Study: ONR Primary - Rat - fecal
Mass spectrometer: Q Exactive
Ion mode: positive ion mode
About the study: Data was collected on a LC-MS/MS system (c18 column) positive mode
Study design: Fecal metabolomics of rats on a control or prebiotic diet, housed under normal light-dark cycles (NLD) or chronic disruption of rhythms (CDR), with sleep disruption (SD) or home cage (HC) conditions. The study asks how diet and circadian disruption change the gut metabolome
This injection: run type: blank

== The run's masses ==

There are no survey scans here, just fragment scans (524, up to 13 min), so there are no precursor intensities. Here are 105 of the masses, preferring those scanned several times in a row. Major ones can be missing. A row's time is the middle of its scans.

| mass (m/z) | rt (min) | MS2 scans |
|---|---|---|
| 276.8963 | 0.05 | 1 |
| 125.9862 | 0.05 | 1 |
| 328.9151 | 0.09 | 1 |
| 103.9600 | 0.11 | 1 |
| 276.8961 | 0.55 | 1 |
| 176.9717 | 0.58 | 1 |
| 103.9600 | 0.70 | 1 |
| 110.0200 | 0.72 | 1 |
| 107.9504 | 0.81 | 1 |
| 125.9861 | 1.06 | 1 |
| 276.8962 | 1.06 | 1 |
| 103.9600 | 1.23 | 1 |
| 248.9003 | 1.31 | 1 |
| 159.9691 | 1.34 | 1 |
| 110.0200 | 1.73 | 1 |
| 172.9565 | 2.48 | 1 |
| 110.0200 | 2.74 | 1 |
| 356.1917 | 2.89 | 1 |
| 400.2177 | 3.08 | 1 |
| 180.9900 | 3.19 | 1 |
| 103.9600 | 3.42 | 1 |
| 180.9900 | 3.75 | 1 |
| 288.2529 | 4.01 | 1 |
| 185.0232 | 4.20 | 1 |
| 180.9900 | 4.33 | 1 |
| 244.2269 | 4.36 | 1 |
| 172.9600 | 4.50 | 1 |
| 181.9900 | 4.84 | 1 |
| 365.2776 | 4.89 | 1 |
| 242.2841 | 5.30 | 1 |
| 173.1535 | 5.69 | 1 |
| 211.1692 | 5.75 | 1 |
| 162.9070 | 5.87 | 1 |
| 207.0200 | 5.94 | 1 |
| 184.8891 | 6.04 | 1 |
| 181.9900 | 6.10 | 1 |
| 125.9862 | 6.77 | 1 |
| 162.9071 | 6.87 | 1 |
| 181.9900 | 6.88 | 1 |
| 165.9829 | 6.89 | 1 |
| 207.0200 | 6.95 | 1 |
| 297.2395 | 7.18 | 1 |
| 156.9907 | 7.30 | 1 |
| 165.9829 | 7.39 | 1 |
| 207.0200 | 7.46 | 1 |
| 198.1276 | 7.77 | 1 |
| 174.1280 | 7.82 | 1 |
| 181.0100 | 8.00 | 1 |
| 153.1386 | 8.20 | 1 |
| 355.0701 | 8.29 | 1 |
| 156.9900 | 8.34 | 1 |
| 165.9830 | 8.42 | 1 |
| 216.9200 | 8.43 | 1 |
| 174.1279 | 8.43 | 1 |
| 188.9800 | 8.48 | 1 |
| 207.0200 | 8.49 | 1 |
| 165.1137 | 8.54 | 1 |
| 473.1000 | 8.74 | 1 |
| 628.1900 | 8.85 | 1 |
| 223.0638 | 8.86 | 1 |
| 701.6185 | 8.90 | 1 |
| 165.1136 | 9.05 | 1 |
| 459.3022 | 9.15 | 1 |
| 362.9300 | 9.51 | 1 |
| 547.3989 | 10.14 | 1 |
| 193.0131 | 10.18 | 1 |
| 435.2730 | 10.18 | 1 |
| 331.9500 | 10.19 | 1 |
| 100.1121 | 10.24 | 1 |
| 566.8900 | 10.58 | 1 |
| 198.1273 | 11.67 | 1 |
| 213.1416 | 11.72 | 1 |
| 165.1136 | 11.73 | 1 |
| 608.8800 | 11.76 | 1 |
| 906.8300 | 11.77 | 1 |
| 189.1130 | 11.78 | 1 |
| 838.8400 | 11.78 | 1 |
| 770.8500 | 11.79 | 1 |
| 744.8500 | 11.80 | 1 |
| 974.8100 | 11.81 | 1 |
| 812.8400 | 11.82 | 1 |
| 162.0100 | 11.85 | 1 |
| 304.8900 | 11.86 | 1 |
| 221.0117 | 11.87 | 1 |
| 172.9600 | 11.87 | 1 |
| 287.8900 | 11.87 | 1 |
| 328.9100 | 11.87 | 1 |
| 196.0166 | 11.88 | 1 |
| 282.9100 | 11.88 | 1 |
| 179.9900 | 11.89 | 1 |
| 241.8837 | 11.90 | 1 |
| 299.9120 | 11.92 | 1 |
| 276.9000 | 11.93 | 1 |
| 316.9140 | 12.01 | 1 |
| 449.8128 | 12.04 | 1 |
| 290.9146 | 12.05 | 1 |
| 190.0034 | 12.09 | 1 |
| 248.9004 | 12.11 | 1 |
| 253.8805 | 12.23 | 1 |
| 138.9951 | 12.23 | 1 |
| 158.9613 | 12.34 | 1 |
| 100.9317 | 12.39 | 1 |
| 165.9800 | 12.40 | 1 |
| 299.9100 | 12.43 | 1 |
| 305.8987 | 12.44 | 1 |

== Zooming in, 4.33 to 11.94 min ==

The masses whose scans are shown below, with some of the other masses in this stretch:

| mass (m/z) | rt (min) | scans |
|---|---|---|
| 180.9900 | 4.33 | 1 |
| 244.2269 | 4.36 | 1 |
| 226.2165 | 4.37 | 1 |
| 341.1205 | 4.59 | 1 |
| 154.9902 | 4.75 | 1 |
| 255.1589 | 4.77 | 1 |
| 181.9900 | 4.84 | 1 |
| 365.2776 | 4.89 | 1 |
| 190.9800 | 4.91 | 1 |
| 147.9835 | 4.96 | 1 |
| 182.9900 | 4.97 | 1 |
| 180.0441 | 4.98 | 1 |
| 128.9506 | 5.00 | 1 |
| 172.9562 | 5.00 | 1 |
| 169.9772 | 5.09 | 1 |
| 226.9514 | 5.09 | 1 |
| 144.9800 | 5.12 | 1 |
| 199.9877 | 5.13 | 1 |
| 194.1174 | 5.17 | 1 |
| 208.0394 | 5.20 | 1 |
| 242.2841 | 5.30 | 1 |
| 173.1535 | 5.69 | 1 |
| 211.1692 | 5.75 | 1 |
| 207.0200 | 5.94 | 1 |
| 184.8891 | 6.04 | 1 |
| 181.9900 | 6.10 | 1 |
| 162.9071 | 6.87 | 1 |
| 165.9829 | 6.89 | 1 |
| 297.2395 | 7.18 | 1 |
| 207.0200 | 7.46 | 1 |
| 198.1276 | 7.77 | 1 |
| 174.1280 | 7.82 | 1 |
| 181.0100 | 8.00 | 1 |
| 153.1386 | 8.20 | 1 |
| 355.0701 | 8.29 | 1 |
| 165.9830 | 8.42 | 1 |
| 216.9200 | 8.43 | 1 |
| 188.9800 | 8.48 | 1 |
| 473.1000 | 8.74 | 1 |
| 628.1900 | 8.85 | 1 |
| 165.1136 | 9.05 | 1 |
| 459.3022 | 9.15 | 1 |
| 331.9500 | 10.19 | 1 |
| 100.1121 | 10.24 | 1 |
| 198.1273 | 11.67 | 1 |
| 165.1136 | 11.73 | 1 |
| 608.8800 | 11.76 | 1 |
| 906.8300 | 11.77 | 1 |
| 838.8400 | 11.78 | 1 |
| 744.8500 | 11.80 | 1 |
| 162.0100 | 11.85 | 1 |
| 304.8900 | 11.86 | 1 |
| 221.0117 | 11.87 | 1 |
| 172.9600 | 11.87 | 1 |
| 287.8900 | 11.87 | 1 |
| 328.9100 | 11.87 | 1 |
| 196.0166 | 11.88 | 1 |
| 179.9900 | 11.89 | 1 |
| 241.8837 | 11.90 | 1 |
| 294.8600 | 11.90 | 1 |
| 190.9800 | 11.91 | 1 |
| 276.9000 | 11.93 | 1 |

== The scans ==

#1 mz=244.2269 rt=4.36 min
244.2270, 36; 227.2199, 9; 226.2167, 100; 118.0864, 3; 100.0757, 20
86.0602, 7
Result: Likely formula C14H29NO2 ([M+H]+, ion C14H30NO2+).
Peak formulas, by exact mass: 244.2270: precursor | 226.2167: C14H28NO+ loss of H2O | 100.0757: C5H10NO+ | 86.0602: C4H8NO+

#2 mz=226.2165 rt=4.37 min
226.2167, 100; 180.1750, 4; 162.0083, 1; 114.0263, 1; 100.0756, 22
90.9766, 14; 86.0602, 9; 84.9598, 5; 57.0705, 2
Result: Appears at about the same time as scan 1, and the two masses fit one molecule, C14H29NO2, as [M+H]+ there and [M+H-H2O]+ here. That would make the ion C14H28NO+.
Peak formulas, by exact mass: 226.2167: precursor | 180.1750: C12H22N+ loss of C2H6O | 100.0756: C5H10NO+ | 86.0602: C4H8NO+ | 57.0705: C4H9+

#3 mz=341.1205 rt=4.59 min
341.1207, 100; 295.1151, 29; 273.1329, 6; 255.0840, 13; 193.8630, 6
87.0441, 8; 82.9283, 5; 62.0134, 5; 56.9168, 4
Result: Likely formula C14H22O8 ([M+Na]+, ion C14H22NaO8+).
Ranked candidates for C14H22O8 [M+Na]+: O=COCCCOC(=O)CCCCC(=O)OCCCOC=O (in silico): 0.07 | CC(COC(=O)CCCCC(=O)OCC(C)OC=O)OC=O (in silico): 0.04 | something else: 0.89
Peak formulas, by exact mass: 341.1207: precursor | 295.1151: C13H20NaO6+ loss of CH2O2 | 273.1329: C13H21O6+ loss of CHNaO2 | 255.0840: C10H16NaO6+ loss of C4H6O2 | 87.0441: C4H7O2+

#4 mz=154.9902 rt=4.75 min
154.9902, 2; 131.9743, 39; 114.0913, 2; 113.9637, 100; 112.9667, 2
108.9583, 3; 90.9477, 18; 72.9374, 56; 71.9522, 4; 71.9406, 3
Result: Likely inorganic or metal-containing ion.

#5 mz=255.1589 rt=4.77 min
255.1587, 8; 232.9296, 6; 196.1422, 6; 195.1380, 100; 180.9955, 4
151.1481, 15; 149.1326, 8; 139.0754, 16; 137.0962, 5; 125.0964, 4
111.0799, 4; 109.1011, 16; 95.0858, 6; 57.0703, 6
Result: Likely formula C14H22O4 ([M+H]+, ion C14H23O4+).
Peak formulas, by exact mass: 255.1587: precursor | 195.1380: C12H19O2+ loss of C2H4O2 | 151.1481: C11H19+ | 149.1326: C11H17+ | 139.0754: C8H11O2+ | 137.0962: C9H13O+ | 125.0964: C8H13O+ | 109.1011: C8H13+ | 95.0858: C7H11+ | 57.0703: C4H9+

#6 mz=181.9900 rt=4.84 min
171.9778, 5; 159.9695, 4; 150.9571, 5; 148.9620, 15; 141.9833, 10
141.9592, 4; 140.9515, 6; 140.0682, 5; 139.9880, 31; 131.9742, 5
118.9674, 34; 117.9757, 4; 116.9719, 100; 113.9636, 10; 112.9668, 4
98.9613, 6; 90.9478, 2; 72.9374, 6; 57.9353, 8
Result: Likely inorganic or metal-containing ion.

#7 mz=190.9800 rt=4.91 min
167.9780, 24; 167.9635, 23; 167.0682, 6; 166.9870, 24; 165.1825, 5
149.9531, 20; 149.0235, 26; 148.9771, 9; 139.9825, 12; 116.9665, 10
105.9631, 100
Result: Likely inorganic or metal-containing ion.

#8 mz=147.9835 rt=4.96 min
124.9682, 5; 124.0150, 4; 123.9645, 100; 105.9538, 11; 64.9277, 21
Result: Likely inorganic or metal-containing ion.

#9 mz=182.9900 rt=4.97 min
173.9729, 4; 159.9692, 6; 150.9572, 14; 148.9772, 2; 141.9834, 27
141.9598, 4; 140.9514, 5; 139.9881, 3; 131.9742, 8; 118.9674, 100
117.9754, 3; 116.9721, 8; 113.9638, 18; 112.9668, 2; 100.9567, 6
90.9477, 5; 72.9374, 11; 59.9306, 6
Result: Likely inorganic or metal-containing ion.

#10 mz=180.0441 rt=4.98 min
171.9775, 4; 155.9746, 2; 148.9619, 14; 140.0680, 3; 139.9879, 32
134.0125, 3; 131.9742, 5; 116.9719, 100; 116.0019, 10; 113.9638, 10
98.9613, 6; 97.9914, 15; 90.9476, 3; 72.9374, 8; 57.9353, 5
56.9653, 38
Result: Likely inorganic or metal-containing ion.

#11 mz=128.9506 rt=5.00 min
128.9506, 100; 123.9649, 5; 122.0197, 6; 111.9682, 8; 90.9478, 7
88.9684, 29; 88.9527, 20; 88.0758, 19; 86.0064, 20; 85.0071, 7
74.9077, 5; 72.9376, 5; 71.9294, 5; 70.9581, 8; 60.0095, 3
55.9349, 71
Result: Likely inorganic or metal-containing ion.

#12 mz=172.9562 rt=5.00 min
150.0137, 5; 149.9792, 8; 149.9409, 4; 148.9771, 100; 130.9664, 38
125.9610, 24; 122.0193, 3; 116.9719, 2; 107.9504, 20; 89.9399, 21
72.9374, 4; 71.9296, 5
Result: Likely inorganic or metal-containing ion.

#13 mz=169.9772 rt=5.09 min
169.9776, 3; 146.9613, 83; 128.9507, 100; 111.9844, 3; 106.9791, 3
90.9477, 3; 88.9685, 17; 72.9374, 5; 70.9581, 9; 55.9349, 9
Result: Likely inorganic or metal-containing ion.

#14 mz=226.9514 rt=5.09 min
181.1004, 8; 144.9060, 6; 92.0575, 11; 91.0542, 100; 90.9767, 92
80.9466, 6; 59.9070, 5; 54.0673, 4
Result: Likely salt cluster ion. A better scan would help confirm this.

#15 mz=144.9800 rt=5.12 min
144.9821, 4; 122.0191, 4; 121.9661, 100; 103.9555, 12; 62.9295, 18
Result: Likely inorganic or metal-containing ion. A better scan would help confirm this.

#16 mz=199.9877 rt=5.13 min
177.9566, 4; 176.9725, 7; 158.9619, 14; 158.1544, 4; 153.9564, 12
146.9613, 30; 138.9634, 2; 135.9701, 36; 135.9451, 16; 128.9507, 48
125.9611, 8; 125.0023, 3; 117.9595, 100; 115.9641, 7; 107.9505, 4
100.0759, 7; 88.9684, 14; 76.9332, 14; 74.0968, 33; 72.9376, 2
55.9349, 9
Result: Likely inorganic or metal-containing ion.

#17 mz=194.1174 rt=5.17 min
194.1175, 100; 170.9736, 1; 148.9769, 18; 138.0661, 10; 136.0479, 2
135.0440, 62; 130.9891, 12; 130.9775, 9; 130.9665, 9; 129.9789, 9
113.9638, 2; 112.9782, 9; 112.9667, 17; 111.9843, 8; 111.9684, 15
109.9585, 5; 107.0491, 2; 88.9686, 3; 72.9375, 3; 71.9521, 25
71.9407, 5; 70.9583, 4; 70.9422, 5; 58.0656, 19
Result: Likely formula C11H16NO2 ([M]+, ion C11H16NO2+).

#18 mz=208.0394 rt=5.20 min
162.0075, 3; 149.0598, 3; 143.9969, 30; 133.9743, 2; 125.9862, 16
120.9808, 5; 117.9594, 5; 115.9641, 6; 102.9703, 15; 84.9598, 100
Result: Probably not a sample metabolite as such: calcium adduct ion, CaC7H10N3O2+.

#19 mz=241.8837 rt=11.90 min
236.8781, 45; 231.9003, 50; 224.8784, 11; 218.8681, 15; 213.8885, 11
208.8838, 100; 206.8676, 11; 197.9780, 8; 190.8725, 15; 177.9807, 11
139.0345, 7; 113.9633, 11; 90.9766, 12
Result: Likely inorganic or metal-containing ion.

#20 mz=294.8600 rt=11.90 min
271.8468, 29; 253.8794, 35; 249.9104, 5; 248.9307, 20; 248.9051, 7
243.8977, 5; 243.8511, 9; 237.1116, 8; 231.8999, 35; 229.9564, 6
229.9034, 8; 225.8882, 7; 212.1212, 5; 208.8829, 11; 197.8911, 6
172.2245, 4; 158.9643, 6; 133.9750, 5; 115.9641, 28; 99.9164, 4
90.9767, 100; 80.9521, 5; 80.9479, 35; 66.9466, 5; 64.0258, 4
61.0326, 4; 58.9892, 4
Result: Likely inorganic or metal-containing ion.

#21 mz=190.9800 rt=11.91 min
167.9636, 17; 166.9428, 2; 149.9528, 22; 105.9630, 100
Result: Likely inorganic or metal-containing ion.

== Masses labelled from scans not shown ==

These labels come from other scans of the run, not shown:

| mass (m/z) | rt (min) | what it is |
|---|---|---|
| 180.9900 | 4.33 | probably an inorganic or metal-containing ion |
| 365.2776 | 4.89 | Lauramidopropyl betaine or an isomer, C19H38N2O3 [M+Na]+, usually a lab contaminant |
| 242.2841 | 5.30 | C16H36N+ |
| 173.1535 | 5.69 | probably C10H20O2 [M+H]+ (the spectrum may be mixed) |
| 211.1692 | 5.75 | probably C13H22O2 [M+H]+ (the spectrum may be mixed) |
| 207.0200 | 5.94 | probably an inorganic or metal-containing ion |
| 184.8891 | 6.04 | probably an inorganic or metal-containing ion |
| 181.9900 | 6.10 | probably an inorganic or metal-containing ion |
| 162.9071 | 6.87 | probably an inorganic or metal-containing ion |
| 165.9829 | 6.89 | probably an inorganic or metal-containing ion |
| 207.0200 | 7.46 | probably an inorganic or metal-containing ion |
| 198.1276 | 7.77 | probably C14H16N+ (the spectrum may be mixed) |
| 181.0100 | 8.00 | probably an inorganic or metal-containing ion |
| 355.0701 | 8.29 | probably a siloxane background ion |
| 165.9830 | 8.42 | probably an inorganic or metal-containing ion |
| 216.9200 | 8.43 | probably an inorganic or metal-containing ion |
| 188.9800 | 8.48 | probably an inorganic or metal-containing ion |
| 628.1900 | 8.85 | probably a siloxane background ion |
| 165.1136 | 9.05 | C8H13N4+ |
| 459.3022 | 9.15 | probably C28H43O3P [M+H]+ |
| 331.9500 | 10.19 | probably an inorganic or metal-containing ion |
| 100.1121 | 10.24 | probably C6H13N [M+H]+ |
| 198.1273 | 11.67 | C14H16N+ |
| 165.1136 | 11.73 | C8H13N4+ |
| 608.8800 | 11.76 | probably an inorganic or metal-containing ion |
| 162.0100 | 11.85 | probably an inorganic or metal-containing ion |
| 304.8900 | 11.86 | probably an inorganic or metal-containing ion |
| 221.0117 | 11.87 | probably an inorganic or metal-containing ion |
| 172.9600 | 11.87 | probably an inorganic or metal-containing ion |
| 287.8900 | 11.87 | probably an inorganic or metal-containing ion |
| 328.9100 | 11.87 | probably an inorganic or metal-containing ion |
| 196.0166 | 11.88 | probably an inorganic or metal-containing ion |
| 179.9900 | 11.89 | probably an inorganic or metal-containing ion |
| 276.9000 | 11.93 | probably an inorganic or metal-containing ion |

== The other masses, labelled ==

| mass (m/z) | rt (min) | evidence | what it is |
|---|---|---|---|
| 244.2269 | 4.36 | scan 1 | probably C14H29NO2 [M+H]+ |
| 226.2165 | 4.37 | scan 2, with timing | probably [M+H-H2O]+ of the molecule that gives 244.2269 (C14H29NO2) |
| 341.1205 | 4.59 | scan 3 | probably C14H22O8 [M+Na]+ |
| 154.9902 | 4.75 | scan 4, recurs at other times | probably an inorganic or metal-containing ion (perhaps background, or a peak's tail) |
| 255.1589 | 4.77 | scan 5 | probably C14H22O4 [M+H]+ |
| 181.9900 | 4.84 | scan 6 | probably an inorganic or metal-containing ion |
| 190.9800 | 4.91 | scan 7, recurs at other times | probably an inorganic or metal-containing ion (perhaps background, or a peak's tail) |
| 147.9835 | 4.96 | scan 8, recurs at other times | probably an inorganic or metal-containing ion (perhaps background, or a peak's tail) |
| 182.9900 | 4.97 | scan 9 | probably an inorganic or metal-containing ion |
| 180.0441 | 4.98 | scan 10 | probably an inorganic or metal-containing ion |
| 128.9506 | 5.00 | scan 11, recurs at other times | probably an inorganic or metal-containing ion (perhaps background, or a peak's tail) |
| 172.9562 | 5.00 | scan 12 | probably an inorganic or metal-containing ion |
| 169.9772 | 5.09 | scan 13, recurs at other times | probably an inorganic or metal-containing ion (perhaps background, or a peak's tail) |
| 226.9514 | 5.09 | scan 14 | probably a salt cluster ion |
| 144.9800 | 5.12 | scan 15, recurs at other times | probably an inorganic or metal-containing ion (perhaps background, or a peak's tail) |
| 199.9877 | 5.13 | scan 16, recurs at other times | probably an inorganic or metal-containing ion (perhaps background, or a peak's tail) |
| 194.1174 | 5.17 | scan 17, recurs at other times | probably C11H16NO2 [M]+ (perhaps background, or a peak's tail) |
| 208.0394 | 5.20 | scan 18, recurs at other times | probably a calcium adduct ion (perhaps background, or a peak's tail) |
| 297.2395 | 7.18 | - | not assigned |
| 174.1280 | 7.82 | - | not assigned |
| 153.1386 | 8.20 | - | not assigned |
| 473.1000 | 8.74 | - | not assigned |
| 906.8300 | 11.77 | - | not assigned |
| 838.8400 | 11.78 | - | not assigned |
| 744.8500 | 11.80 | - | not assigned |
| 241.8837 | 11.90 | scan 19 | probably an inorganic or metal-containing ion |
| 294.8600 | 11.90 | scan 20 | probably an inorganic or metal-containing ion |
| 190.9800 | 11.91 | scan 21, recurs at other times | probably an inorganic or metal-containing ion (perhaps background, or a peak's tail) |

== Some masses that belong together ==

- At 4.36 min, 2 masses probably come from one molecule, C14H29NO2: 244.2269 [M+H]+ and 226.2165 [M+H-H2O]+.